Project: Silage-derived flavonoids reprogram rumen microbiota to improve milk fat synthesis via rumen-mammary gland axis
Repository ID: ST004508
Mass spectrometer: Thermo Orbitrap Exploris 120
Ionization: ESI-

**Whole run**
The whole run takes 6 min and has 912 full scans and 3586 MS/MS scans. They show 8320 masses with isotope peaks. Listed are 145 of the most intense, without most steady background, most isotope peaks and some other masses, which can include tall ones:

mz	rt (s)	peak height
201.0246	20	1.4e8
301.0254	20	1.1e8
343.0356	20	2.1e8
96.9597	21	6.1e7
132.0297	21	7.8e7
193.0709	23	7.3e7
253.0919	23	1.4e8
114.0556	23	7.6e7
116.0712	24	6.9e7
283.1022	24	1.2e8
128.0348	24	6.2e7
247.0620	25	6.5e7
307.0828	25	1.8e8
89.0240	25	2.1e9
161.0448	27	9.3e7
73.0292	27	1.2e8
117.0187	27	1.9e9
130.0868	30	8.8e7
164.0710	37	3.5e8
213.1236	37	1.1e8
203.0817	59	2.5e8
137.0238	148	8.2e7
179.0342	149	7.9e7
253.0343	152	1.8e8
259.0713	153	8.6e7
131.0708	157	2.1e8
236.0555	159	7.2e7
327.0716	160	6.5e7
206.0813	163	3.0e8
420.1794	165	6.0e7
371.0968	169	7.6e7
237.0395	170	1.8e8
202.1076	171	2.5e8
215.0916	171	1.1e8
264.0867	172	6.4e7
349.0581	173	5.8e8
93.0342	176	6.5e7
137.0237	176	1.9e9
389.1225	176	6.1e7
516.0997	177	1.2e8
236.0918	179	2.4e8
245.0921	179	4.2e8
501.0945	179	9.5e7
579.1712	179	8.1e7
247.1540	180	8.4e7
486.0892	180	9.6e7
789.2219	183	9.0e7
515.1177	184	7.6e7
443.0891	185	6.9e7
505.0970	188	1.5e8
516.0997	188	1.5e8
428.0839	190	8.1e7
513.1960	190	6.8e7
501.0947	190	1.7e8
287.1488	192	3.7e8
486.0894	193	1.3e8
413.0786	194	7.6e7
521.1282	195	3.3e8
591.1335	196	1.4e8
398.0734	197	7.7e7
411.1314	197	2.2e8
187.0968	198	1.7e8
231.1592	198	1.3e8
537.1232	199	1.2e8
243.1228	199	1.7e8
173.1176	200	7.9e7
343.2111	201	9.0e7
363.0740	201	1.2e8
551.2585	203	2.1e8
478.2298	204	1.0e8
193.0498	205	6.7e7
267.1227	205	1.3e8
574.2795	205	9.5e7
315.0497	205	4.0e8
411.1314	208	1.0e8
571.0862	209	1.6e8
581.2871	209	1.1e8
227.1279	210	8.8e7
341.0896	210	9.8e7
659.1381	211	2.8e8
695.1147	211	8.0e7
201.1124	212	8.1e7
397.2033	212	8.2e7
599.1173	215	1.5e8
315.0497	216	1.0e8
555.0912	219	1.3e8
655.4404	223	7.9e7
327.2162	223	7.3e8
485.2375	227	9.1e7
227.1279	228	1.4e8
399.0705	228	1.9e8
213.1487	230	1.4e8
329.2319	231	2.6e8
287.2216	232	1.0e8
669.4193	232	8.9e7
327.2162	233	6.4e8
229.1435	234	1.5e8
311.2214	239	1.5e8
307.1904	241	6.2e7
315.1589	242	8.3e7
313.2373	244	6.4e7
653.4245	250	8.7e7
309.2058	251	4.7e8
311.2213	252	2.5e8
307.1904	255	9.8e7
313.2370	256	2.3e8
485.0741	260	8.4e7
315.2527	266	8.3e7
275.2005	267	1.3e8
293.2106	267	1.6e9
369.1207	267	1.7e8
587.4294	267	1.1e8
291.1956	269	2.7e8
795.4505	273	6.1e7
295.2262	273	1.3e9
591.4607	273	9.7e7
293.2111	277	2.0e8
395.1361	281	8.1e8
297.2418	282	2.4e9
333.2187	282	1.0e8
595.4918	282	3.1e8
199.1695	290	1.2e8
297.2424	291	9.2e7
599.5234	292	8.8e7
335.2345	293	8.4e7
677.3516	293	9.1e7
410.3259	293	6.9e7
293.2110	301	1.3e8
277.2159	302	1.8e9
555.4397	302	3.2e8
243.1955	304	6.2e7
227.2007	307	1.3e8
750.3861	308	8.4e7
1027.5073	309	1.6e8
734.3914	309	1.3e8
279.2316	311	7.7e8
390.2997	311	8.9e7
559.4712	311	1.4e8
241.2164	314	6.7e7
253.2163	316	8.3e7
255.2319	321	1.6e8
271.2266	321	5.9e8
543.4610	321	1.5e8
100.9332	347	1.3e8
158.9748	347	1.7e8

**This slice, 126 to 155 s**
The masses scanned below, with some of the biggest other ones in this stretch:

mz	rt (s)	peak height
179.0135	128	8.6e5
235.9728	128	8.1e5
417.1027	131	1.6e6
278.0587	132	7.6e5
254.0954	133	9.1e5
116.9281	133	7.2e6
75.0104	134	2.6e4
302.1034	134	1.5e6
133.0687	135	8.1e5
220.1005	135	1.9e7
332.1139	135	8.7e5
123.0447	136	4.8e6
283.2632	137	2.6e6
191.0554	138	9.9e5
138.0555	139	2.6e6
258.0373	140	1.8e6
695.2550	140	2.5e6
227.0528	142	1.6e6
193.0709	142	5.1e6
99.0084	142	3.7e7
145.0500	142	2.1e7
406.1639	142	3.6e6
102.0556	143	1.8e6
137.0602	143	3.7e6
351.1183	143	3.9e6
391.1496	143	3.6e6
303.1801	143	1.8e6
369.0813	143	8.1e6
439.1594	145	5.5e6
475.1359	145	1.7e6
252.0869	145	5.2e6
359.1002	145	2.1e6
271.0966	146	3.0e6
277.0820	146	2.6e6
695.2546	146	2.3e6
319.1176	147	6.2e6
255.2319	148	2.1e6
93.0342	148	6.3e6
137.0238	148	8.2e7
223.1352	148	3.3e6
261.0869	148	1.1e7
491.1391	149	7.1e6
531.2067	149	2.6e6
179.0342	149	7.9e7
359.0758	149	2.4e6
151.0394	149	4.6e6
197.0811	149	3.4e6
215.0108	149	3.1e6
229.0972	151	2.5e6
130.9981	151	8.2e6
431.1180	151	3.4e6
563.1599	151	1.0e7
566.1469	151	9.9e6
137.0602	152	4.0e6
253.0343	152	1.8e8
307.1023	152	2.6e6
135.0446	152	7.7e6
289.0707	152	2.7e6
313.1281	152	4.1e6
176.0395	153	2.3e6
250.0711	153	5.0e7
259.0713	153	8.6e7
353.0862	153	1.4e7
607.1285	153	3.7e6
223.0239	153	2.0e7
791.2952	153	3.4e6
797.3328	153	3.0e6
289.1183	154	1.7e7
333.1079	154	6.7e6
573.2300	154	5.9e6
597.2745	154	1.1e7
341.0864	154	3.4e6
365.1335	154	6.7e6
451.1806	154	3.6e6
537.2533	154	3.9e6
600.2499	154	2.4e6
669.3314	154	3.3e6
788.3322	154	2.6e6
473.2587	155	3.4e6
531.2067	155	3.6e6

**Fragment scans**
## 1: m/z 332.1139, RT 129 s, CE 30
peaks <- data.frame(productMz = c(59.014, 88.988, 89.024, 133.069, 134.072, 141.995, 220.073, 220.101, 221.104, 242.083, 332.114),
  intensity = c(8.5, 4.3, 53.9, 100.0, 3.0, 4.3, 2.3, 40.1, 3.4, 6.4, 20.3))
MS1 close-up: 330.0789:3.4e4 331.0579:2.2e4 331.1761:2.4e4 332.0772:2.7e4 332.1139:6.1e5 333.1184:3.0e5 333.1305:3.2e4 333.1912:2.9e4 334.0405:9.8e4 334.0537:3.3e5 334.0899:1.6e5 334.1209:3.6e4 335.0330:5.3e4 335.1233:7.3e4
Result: By mass alone: 89.024 C3H5O3-, 59.014 C2H3O2-. Commonly read as 89.024 (lactate), though other structures fit. No confident formula. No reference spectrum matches.

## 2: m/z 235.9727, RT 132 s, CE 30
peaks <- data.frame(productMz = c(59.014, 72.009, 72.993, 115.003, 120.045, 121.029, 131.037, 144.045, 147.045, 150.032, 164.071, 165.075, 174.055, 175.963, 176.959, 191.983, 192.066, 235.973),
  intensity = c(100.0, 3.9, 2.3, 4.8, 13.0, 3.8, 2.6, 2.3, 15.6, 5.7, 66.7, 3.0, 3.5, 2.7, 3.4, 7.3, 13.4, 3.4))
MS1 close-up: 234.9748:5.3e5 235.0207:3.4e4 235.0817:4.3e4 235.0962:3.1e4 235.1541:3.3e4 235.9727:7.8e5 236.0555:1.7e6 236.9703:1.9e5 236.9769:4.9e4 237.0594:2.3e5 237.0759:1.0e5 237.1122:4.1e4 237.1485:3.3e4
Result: Likely salt cluster ion: C4H8NO6PK-. Estimated probability 0.97. The spectrum may be mixed.

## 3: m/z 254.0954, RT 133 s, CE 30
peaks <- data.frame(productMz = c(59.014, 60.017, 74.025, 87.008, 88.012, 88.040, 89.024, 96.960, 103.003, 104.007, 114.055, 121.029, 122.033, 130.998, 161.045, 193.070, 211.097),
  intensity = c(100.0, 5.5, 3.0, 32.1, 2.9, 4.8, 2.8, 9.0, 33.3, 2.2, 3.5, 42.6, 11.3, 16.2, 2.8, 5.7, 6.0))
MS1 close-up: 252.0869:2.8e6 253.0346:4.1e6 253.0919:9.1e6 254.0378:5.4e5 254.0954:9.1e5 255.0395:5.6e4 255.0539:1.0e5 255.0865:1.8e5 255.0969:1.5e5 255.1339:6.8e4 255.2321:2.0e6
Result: Ion formula C9H17O8-; adduct and structure open. The selected precursor is its M+1 isotope peak. Estimated probability 0.98.

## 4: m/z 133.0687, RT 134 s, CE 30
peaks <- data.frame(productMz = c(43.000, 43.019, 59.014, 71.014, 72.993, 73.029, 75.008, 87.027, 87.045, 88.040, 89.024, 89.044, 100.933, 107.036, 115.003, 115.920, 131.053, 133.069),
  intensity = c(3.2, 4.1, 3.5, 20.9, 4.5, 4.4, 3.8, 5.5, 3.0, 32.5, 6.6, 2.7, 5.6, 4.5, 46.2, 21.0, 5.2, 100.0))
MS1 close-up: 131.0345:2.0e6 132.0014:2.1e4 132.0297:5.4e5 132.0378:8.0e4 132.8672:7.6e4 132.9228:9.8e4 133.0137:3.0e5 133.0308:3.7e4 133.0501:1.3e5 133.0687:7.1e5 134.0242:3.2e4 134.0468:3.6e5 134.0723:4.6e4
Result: Precursor loses C2H6O to 87.027. By mass alone: 43.019 C2H3O-. No confident formula. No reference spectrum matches.

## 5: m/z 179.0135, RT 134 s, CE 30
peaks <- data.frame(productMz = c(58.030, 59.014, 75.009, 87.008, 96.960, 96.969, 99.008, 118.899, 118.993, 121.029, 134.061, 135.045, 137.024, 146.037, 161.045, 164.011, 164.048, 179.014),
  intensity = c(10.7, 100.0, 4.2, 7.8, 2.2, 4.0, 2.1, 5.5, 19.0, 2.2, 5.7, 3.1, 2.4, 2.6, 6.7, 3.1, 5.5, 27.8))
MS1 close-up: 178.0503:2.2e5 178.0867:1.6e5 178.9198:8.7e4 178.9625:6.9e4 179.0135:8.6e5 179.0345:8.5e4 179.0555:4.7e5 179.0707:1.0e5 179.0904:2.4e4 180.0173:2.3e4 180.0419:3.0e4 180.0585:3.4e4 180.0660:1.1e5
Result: By mass alone: 87.008 C3H3O3-, 59.014 C2H3O2-, 58.030 C2H4NO-. No confident formula. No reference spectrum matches. The spectrum may be mixed.

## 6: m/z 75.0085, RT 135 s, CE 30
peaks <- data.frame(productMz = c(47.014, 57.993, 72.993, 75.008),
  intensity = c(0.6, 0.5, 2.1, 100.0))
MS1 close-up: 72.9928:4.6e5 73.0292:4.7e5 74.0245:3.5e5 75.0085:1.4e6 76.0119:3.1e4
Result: Ion C2H3O3-, likely [M-H]- of C2H4O3; structure open.

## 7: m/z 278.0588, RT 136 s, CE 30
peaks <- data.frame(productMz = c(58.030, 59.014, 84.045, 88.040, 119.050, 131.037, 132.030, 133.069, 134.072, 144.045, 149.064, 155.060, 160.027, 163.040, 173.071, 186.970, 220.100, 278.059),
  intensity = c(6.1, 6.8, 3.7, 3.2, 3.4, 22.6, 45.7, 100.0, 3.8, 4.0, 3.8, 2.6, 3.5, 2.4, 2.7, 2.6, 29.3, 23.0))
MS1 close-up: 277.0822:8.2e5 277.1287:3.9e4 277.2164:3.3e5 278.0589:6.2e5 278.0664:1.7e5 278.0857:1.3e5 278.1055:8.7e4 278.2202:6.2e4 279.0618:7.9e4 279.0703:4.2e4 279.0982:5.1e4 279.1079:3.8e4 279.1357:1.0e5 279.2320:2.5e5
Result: By mass alone: 59.014 C2H3O2-, 58.030 C2H4NO-. No confident formula. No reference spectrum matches.

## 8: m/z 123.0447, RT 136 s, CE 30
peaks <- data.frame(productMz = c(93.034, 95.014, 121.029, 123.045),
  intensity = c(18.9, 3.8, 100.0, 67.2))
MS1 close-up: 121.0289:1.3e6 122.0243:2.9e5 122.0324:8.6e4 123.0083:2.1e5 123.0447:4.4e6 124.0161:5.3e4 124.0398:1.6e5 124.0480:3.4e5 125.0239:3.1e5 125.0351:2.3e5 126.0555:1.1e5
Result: Ion C7H7O2-, likely [M-H]- of C7H8O2; structure open.

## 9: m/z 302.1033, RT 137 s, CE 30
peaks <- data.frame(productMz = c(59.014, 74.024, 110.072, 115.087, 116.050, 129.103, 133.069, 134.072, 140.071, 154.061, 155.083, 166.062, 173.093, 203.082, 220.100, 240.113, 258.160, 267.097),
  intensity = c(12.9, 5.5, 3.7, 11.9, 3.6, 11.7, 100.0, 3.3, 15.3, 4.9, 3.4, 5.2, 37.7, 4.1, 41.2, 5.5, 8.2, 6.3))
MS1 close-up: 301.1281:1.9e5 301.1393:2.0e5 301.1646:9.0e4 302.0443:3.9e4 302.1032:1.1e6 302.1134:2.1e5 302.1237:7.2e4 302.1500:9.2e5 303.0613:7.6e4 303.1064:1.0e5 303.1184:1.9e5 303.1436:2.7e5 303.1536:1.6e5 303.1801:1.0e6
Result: By mass alone: 173.093 C7H13N2O3-, 140.071 C7H10NO2-, 129.103 C6H13N2O-, 115.087 C5H11N2O-, 74.024 C2H4NO2-, 59.014 C2H3O2-. No confident formula. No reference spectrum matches. The spectrum may be mixed.

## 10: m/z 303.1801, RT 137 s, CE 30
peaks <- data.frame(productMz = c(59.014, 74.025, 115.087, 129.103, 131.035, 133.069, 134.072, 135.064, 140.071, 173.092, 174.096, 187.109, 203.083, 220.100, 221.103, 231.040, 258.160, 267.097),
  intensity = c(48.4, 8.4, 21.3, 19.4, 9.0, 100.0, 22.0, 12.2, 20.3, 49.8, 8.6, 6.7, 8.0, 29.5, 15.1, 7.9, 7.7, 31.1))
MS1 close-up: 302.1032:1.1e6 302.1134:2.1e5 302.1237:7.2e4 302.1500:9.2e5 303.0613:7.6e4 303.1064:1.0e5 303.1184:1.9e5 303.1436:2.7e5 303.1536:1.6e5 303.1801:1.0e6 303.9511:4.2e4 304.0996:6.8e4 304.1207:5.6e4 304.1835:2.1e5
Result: Ion formula C15H27O6-; adduct and structure open. A better scan would help confirm this. Some main peaks are unassigned, so the spectrum may be mixed.

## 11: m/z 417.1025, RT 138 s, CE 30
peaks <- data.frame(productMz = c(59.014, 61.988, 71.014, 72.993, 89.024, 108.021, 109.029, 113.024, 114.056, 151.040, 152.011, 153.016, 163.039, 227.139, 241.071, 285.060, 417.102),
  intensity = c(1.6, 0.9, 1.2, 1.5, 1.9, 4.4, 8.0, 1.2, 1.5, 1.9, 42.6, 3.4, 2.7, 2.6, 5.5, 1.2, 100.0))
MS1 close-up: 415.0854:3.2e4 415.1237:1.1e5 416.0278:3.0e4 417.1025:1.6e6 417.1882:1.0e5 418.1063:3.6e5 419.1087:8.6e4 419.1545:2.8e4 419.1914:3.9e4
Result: Tentatively O=C(O)c1cc(OC2OCC(O)C(O)C2OC2OCC(O)(CO)C2O)ccc1O or a related isomer (C17H22O12, [M-H]-). Estimated probability 0.52.
Annotated peaks:
m/z 89.024 C3H5O3-
m/z 108.021 C6H4O2-•
m/z 109.029 C6H5O2-
m/z 151.040 C8H7O3-
m/z 152.011 C7H4O4-•
m/z 163.039 C9H7O3-
m/z 241.071 C11H13O6-
m/z 417.102 C17H21O12- precursor
Chance of each structure for C17H22O12 [M-H]-:
O=C(O)c1cc(OC2OCC(O)C(O)C2OC2OCC(O)(CO)C2O)ccc1O: 0.30
not listed: 0.70

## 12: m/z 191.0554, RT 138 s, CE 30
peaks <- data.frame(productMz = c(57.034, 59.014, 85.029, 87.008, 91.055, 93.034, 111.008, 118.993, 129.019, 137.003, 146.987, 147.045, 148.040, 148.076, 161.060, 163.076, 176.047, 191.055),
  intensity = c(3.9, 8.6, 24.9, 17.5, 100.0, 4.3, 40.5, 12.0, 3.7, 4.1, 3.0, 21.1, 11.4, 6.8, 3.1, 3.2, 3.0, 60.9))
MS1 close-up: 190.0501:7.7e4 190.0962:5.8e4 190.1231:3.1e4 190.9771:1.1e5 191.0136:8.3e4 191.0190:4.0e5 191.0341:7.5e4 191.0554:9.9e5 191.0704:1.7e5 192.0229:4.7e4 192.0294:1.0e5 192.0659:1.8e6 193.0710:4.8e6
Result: Ion formula C7H11O6-; adduct and structure open.

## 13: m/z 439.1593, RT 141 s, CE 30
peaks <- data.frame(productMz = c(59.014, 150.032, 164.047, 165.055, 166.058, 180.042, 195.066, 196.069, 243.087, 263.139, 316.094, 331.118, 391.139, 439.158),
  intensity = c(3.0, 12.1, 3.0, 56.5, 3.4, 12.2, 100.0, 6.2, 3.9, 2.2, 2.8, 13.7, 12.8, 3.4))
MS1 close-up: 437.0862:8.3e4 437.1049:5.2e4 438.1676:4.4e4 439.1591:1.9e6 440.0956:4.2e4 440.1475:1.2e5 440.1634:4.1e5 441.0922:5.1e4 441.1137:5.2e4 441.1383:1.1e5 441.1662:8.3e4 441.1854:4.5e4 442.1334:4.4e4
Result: Tentatively COc1cc(C(O)C(CO)Oc2c(OC)cc(C(O)C(O)CO)cc2OC)ccc1O (C21H28O10, [M-H]-). Estimated probability 0.63.
Annotated peaks:
m/z 150.032 C8H6O3-•
m/z 165.055 C9H9O3-
m/z 180.042 C9H8O4-•
m/z 195.066 C10H11O4-
m/z 331.118 C18H19O6-
m/z 391.139 C20H23O8- (CH4O2 lost)
m/z 439.158 C21H27O10- precursor
Chance of each structure for C21H28O10 [M-H]-:
COc1cc(C(O)C(CO)Oc2c(OC)cc(C(O)C(O)CO)cc2OC)ccc1O: 0.63
not listed: 0.37

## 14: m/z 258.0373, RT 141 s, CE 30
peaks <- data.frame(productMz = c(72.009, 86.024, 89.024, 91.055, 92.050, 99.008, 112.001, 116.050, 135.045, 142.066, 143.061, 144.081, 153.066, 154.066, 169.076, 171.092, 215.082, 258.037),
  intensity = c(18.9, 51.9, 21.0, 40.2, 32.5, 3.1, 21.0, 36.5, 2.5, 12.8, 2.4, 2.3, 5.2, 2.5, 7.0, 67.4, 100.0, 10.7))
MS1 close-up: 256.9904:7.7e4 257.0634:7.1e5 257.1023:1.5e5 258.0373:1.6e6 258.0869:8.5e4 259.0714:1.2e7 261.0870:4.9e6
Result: Ion formula C11H9NNaO5-; adduct and structure open. Estimated probability 0.98. Class: Carboxylic acids and derivatives. Another ion of the same compound would help confirm this.
Annotated peaks:
m/z 72.009 C2H2NO2-
m/z 86.024 C3H4NO2-
m/z 89.024 C3H5O3-
m/z 91.055 C7H7-
m/z 92.050 C6H6N-
m/z 112.001 C2H3NNaO3-
m/z 116.050 C8H6N-
m/z 258.037 C11H9NNaO5- precursor

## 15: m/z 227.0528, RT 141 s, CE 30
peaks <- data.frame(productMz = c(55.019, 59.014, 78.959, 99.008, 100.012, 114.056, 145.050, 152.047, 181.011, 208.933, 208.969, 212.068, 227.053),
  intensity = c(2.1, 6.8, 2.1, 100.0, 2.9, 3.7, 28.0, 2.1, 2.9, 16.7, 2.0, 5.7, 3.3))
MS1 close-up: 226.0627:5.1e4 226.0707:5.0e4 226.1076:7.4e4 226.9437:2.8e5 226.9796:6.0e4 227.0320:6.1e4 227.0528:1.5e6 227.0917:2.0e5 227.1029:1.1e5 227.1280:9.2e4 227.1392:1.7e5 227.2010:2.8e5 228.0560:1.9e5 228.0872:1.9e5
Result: By mass alone: 145.050 C6H9O4-, 99.008 C4H3O3-, 59.014 C2H3O2-. Tentative formulas, best first: C8H10F3O4- 0.28. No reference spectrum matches.

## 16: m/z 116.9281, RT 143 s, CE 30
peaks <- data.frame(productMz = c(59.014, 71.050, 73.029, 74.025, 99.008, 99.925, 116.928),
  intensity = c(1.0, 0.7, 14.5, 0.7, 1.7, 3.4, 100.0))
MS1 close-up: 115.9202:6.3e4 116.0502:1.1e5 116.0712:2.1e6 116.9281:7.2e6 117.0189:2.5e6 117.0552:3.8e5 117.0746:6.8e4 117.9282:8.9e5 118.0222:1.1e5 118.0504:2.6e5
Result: No confident formula. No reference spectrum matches.

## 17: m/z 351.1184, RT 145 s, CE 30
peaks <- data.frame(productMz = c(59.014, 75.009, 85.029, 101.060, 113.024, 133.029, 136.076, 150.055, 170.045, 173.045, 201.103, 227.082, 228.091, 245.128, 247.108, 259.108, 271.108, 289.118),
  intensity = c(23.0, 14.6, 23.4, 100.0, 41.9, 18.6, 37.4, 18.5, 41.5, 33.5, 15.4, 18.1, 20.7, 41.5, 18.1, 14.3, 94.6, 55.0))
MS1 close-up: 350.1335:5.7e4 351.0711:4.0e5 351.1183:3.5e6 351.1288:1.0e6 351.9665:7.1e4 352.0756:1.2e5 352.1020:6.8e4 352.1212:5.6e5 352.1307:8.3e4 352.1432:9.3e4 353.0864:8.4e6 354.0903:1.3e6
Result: Tentative formulas, best first: C16H19N2O7- 0.89. If right, neutral C16H20N2O7, [M-H]-. Assuming C16H19N2O7-: peaks explained: 289.118 C15H17N2O4-, 271.108 C15H15N2O3-, 259.108 C14H15N2O3-, 247.108 C13H15N2O3-, 245.128 C14H17N2O2-, 227.082 C13H11N2O2-, 201.103 C12H13N2O-, 173.045 C7H9O5-, 170.045 C7H8NO4-, 150.055 C8H8NO2-, 136.076 C8H10NO-, 133.029 C8H5O2-, 113.024 C5H5O3-, 101.060 C5H9O2-, 85.029 C4H5O2-, 75.009 C2H3O3-, 59.014 C2H3O2-. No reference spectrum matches.

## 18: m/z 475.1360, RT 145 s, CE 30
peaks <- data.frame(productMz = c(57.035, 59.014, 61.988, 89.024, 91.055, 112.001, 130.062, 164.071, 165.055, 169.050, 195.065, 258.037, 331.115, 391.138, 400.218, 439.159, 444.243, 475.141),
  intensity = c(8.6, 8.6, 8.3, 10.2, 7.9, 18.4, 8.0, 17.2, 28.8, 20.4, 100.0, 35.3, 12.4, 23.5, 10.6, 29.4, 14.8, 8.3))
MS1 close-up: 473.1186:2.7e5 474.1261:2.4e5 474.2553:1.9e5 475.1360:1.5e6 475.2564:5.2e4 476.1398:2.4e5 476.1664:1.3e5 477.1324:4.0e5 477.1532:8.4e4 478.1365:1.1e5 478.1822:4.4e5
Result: Appears at about the same time as scan 13, and together they fit one molecule, C21H28O10, as [M-H]- there and [M+Cl]- here. So this ion is probably C21H28ClO10-.
Annotated peaks:
m/z 57.035 C3H5O-
m/z 59.014 C2H3O2-
m/z 89.024 C3H5O3-
m/z 91.055 C7H7-
m/z 165.055 C9H9O3-
m/z 169.050 C8H9O4-
m/z 195.065 C10H11O4-
m/z 258.037 C10H10O8-•
m/z 391.138 C20H23O8-
m/z 439.159 C21H27O10- (HCl lost)
m/z 475.141 C21H28ClO10- precursor

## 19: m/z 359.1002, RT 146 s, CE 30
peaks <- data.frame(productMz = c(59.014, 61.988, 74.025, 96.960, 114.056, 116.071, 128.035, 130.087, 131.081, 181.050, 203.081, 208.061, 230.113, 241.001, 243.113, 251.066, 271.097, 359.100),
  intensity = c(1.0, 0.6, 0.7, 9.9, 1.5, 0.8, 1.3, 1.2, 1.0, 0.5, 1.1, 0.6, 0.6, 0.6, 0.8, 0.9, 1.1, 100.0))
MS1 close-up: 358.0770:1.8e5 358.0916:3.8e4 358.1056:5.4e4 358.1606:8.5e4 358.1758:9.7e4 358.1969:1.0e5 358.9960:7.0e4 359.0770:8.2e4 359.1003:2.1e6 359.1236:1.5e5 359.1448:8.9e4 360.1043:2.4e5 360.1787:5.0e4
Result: By mass alone: 130.087 C6H12NO2-, 128.035 C5H6NO3-, 116.071 C5H10NO2-, 114.056 C5H8NO2-, 74.025 C2H4NO2-, 59.014 C2H3O2-. No confident formula. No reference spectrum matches.

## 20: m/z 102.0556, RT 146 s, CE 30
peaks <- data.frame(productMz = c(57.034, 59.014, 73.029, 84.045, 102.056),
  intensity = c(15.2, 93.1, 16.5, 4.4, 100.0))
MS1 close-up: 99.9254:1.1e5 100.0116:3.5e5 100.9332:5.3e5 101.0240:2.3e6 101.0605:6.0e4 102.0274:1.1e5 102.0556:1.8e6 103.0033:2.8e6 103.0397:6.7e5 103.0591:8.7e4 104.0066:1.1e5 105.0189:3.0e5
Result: Tentatively gamma-Aminobutyric acid, NCCCC(=O)O (C4H9NO2, [M-H]-). Estimated probability 0.58.
Annotated peaks:
m/z 57.034 C3H5O- (CH3NO lost)
m/z 59.014 C2H3O2- (C2H5N lost)
m/z 73.029 C3H5O2- (CH3N lost)
m/z 84.045 C4H6NO- (H2O lost)
m/z 102.056 C4H8NO2- precursor
Chance of each structure for C4H9NO2 [M-H]-:
gamma-Aminobutyric acid, NCCCC(=O)O: 0.58
not listed: 0.42

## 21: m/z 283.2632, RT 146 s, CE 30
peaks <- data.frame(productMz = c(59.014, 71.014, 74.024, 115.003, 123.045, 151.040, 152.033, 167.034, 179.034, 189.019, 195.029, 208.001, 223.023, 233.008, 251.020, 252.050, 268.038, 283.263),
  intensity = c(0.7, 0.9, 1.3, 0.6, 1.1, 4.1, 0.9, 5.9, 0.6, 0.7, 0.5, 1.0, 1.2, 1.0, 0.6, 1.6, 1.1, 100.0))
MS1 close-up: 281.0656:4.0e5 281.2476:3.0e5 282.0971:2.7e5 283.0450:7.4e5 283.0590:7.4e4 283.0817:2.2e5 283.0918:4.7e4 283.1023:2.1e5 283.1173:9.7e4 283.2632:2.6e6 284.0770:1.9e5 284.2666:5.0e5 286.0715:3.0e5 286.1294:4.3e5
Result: Tentative composition C18H35O2-.

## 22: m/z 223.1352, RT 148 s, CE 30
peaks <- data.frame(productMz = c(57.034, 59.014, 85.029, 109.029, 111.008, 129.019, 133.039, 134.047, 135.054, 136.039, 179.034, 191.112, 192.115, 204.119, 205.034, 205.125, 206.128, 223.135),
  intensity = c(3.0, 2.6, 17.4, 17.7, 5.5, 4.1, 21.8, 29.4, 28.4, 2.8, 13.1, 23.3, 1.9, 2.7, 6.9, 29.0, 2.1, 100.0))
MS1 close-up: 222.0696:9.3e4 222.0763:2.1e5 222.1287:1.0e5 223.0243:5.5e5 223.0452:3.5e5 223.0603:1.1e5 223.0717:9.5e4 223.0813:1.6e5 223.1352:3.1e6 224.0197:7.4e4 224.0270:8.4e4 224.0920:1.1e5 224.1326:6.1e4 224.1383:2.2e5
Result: Precursor loses H2O to 205.125. By mass alone: 111.008 C5H3O3-, 109.029 C6H5O2-, 85.029 C4H5O2-, 59.014 C2H3O2-, 57.034 C3H5O-. No confident formula. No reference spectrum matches.

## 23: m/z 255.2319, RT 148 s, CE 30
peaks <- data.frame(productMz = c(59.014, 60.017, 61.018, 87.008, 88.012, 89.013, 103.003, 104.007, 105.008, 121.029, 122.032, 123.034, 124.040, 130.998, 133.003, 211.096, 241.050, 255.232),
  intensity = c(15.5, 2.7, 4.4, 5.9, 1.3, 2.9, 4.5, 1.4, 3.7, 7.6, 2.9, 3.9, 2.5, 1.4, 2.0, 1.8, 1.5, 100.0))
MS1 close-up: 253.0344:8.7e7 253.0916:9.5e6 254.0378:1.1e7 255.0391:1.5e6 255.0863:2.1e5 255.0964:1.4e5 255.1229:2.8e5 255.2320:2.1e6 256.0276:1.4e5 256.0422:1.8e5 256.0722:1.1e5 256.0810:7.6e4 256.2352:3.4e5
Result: Ion C16H31O2-, likely [M-H]- of C16H32O2; structure open. The spectrum may be mixed.

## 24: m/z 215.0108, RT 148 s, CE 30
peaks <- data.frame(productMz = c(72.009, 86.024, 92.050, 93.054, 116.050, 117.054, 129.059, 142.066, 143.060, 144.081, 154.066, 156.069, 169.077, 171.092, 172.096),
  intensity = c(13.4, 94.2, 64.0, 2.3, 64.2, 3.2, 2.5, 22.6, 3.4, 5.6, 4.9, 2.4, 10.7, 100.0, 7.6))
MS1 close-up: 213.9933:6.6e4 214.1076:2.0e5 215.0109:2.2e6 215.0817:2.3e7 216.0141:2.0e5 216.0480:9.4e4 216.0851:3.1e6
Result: Ion formula C9H8ClO4-; adduct and structure open. Another ion of the same compound would help confirm this. Some main peaks are unassigned, so the spectrum may be mixed. The spectrum may be mixed.

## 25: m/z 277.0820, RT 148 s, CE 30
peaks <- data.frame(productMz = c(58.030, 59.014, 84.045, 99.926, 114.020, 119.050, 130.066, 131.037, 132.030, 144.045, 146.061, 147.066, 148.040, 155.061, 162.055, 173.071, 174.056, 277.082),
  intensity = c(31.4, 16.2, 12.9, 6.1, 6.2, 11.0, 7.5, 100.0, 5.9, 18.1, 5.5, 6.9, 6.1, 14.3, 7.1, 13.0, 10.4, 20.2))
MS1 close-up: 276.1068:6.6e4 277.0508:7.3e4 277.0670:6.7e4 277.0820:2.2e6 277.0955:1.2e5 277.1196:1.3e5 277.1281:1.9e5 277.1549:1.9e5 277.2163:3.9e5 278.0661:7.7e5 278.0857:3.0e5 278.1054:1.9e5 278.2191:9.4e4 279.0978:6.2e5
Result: Ion C13H13N2O5-, likely [M-H]- of C13H14N2O5; structure open. Estimated probability 0.72.
Annotated peaks:
m/z 58.030 C2H4NO-
m/z 59.014 C2H3O2-
m/z 84.045 C4H6NO-
m/z 114.020 C4H4NO3-
m/z 119.050 C8H7O-
m/z 130.066 C9H8N-
m/z 131.037 C8H5NO-•
m/z 132.030 C4H6NO4-
m/z 144.045 C9H6NO-
m/z 146.061 C9H8NO-
m/z 148.040 C8H6NO2-
m/z 155.061 C10H7N2-
m/z 162.055 C9H8NO2-
m/z 173.071 C10H9N2O-
m/z 174.056 C10H8NO2-
m/z 277.082 C13H13N2O5- precursor

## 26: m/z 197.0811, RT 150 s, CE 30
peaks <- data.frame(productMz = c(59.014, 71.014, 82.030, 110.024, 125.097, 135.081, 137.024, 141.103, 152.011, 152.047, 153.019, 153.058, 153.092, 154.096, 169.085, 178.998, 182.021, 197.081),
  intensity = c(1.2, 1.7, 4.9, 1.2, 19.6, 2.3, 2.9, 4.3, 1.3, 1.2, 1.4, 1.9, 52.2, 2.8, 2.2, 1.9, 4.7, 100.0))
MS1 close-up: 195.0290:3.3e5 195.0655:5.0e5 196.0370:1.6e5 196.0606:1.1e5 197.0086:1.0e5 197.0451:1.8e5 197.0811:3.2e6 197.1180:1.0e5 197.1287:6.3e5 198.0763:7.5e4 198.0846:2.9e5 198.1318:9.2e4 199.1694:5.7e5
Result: Ion C10H13O4-, likely [M-H]- of C10H14O4; structure open. Estimated probability 0.96.
Annotated peaks:
m/z 125.097 C8H13O- (C2O3 lost)
m/z 135.081 C9H11O- (CH2O3 lost)
m/z 137.024 C7H5O3- (C3H8O lost)
m/z 153.092 C9H13O2- (CO2 lost)
m/z 197.081 C10H13O4- precursor

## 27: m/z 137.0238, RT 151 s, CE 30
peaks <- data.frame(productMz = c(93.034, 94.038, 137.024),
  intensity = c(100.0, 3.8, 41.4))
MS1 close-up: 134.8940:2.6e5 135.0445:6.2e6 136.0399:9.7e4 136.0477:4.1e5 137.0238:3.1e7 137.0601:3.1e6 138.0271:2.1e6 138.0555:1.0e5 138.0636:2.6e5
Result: Tentatively Salicylic acid, O=C(O)c1ccccc1O (C7H6O3, [M-H]-). Estimated probability 0.52.
Annotated peaks:
m/z 93.034 C6H5O- (CO2 lost)
m/z 137.024 C7H5O3- precursor
Chance of each structure for C7H6O3 [M-H]-:
Salicylic acid, O=C(O)c1ccccc1O: 0.52
4-Hydroxybenzoic acid, O=C(O)c1ccc(O)cc1: 0.18
O=C(O)C1=CC(=CO)C=C1: 0.05
not listed: 0.25

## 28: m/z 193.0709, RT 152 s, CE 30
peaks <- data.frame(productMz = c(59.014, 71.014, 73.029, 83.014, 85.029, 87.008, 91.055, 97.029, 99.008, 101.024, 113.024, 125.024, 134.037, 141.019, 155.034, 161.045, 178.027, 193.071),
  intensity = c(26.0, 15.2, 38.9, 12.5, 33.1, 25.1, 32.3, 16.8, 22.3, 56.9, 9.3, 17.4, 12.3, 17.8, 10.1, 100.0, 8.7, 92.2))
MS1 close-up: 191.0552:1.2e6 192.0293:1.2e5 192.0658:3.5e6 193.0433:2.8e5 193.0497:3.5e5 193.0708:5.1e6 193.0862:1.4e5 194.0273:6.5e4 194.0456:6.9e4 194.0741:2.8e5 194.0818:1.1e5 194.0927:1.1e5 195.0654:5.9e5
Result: [M-H]- of C7H14O6; probably Quebrachitol, COC1C(O)C(O)C(O)C(O)C1O or a near isomer. Estimated probability 0.77. Class: Organooxygen compounds.
Annotated peaks:
m/z 59.014 C2H3O2-
m/z 71.014 C3H3O2-
m/z 73.029 C3H5O2-
m/z 83.014 C4H3O2-
m/z 85.029 C4H5O2-
m/z 87.008 C3H3O3-
m/z 97.029 C5H5O2-
m/z 99.008 C4H3O3-
m/z 101.024 C4H5O3- (C3H8O3 lost)
m/z 113.024 C5H5O3-
m/z 125.024 C6H5O3-
m/z 141.019 C6H5O4-
m/z 161.045 C6H9O5- (CH4O lost)
m/z 193.071 C7H13O6- precursor

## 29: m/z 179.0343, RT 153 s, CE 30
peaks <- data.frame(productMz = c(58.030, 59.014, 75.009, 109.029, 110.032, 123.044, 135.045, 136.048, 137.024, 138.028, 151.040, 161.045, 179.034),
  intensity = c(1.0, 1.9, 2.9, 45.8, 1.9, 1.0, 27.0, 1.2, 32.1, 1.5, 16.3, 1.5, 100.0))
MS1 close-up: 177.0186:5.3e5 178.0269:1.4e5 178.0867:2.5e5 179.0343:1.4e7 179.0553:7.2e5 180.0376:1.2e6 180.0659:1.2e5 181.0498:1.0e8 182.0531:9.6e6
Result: Comes out with scan 24, and together they fit one molecule, C9H8O4, as [M+Cl]- there and [M-H]- here. So this ion is probably C9H7O4-.
Annotated peaks:
m/z 59.014 C2H3O2-
m/z 75.009 C2H3O3-
m/z 109.029 C6H5O2- (C3H2O2 lost)
m/z 135.045 C8H7O2- (CO2 lost)
m/z 137.024 C7H5O3- (C2H2O lost)
m/z 151.040 C8H7O3- (CO lost)
m/z 179.034 C9H7O4- precursor

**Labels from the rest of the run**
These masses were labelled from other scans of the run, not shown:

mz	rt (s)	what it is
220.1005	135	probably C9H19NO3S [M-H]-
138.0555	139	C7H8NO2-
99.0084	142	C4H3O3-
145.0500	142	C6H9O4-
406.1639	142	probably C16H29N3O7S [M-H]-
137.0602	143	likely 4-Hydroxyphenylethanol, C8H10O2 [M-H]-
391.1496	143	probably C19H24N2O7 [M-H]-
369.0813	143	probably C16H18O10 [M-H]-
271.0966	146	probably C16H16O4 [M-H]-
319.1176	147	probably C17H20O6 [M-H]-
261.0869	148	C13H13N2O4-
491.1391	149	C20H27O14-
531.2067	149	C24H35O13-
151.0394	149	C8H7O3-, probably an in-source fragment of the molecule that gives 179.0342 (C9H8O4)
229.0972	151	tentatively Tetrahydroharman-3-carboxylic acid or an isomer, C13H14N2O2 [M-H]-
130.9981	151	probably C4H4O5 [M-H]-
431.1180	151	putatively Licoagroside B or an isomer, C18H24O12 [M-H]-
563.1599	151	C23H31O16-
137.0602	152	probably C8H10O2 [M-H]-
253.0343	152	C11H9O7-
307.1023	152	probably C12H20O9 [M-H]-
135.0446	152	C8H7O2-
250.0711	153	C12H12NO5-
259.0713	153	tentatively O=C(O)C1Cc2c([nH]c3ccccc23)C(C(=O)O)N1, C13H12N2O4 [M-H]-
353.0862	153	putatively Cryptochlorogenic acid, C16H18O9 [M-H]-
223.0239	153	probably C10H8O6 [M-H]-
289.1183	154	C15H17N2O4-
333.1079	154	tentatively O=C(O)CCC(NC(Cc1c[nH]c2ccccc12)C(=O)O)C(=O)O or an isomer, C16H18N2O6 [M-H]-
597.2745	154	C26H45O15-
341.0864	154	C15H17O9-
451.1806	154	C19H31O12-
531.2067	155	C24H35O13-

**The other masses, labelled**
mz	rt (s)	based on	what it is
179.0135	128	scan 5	unknown
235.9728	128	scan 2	probably a salt cluster ion
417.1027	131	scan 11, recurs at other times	tentatively O=C(O)c1cc(OC2OCC(O)C(O)C2OC2OCC(O)(CO)C2O)ccc1O or an isomer, C17H22O12 [M-H]- (perhaps background, or a peak's tail)
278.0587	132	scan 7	unknown
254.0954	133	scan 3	perhaps an isotope peak of C9H17O8-
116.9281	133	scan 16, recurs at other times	unknown (perhaps background, or a peak's tail)
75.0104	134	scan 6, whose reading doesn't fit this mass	unknown
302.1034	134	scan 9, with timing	probably [M-H+CH3COONa]- of the molecule that gives 220.1005 (C9H19NO3S)
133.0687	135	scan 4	unknown
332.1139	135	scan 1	unknown
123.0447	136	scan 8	probably C7H8O2 [M-H]-
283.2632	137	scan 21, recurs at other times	tentatively C18H35O2- (perhaps background, or a peak's tail)
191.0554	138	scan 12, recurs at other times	probably C7H11O6- (perhaps background, or a peak's tail)
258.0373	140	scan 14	probably C11H9NNaO5-
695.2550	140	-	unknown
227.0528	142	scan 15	unknown
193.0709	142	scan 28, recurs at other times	likely Quebrachitol or an isomer, C7H14O6 [M-H]- (perhaps background, or a peak's tail)
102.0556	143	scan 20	tentatively gamma-Aminobutyric acid, C4H9NO2 [M-H]-
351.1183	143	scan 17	unknown
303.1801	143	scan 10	probably C15H27O6- (the spectrum may be mixed)
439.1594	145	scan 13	tentatively COc1cc(C(O)C(CO)Oc2c(OC)cc(C(O)C(O)CO)cc2OC)ccc1O, C21H28O10 [M-H]-
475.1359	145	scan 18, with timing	probably [M+Cl]- of the molecule that gives 439.1594 (C21H28O10)
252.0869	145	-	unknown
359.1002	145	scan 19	unknown
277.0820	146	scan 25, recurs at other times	probably C13H14N2O5 [M-H]- (perhaps background, or a peak's tail)
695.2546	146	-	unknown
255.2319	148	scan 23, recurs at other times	probably C16H32O2 [M-H]- (the spectrum may be mixed) (perhaps background, or a peak's tail)
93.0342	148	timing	probably an in-source fragment of the molecule that gives 137.0238 (tentatively Salicylic acid)
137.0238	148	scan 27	tentatively Salicylic acid, C7H6O3 [M-H]-
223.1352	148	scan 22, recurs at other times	unknown (perhaps background, or a peak's tail)
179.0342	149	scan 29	C9H7O4-, which with 215.0108, 359.0758 and 151.0394 fits [M-H]- of C9H8O4
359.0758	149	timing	probably [2M-H]- of the molecule that gives 179.0342 (C9H8O4)
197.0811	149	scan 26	probably C10H14O4 [M-H]-
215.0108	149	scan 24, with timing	probably [M+Cl]- of the molecule that gives 179.0342 (C9H8O4)
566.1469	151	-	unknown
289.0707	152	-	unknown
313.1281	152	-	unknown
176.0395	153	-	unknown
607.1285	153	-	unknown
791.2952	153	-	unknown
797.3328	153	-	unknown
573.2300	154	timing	probably [M+Cl]- of the molecule that gives 597.2745 (C24H42O13)
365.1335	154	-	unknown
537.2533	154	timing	probably [M-H]- of the molecule that gives 597.2745 (C24H42O13)
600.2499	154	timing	probably [M+NO3]- of the molecule that gives 597.2745 (C24H42O13)
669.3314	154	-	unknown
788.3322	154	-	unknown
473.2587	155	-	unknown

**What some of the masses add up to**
- At 135 s, 2 masses probably come from one molecule, C9H19NO3S: 220.1005 [M-H]- and 302.1034 [M-H+CH3COONa]-.
- At 145 s, 2 masses probably come from one molecule, tentatively COc1cc(C(O)C(CO)Oc2c(OC)cc(C(O)C(O)CO)cc2OC)ccc1O (C21H28O10): 439.1594 [M-H]- and 475.1359 [M+Cl]-.
- At 148 s, 2 masses probably come from one molecule, tentatively Salicylic acid (C7H6O3): 137.0238 [M-H]- and 93.0342 fragment.
- At 149 s, 4 masses probably come from one molecule, C9H8O4: 179.0342 [M-H]-, 215.0108 [M+Cl]-, 359.0758 [2M-H]- and 151.0394 fragment.
- At 154 s, 4 masses probably come from one molecule, C24H42O13: 597.2745 [M+CH3COO]-, 537.2533 [M-H]-, 573.2300 [M+Cl]- and 600.2499 [M+NO3]-.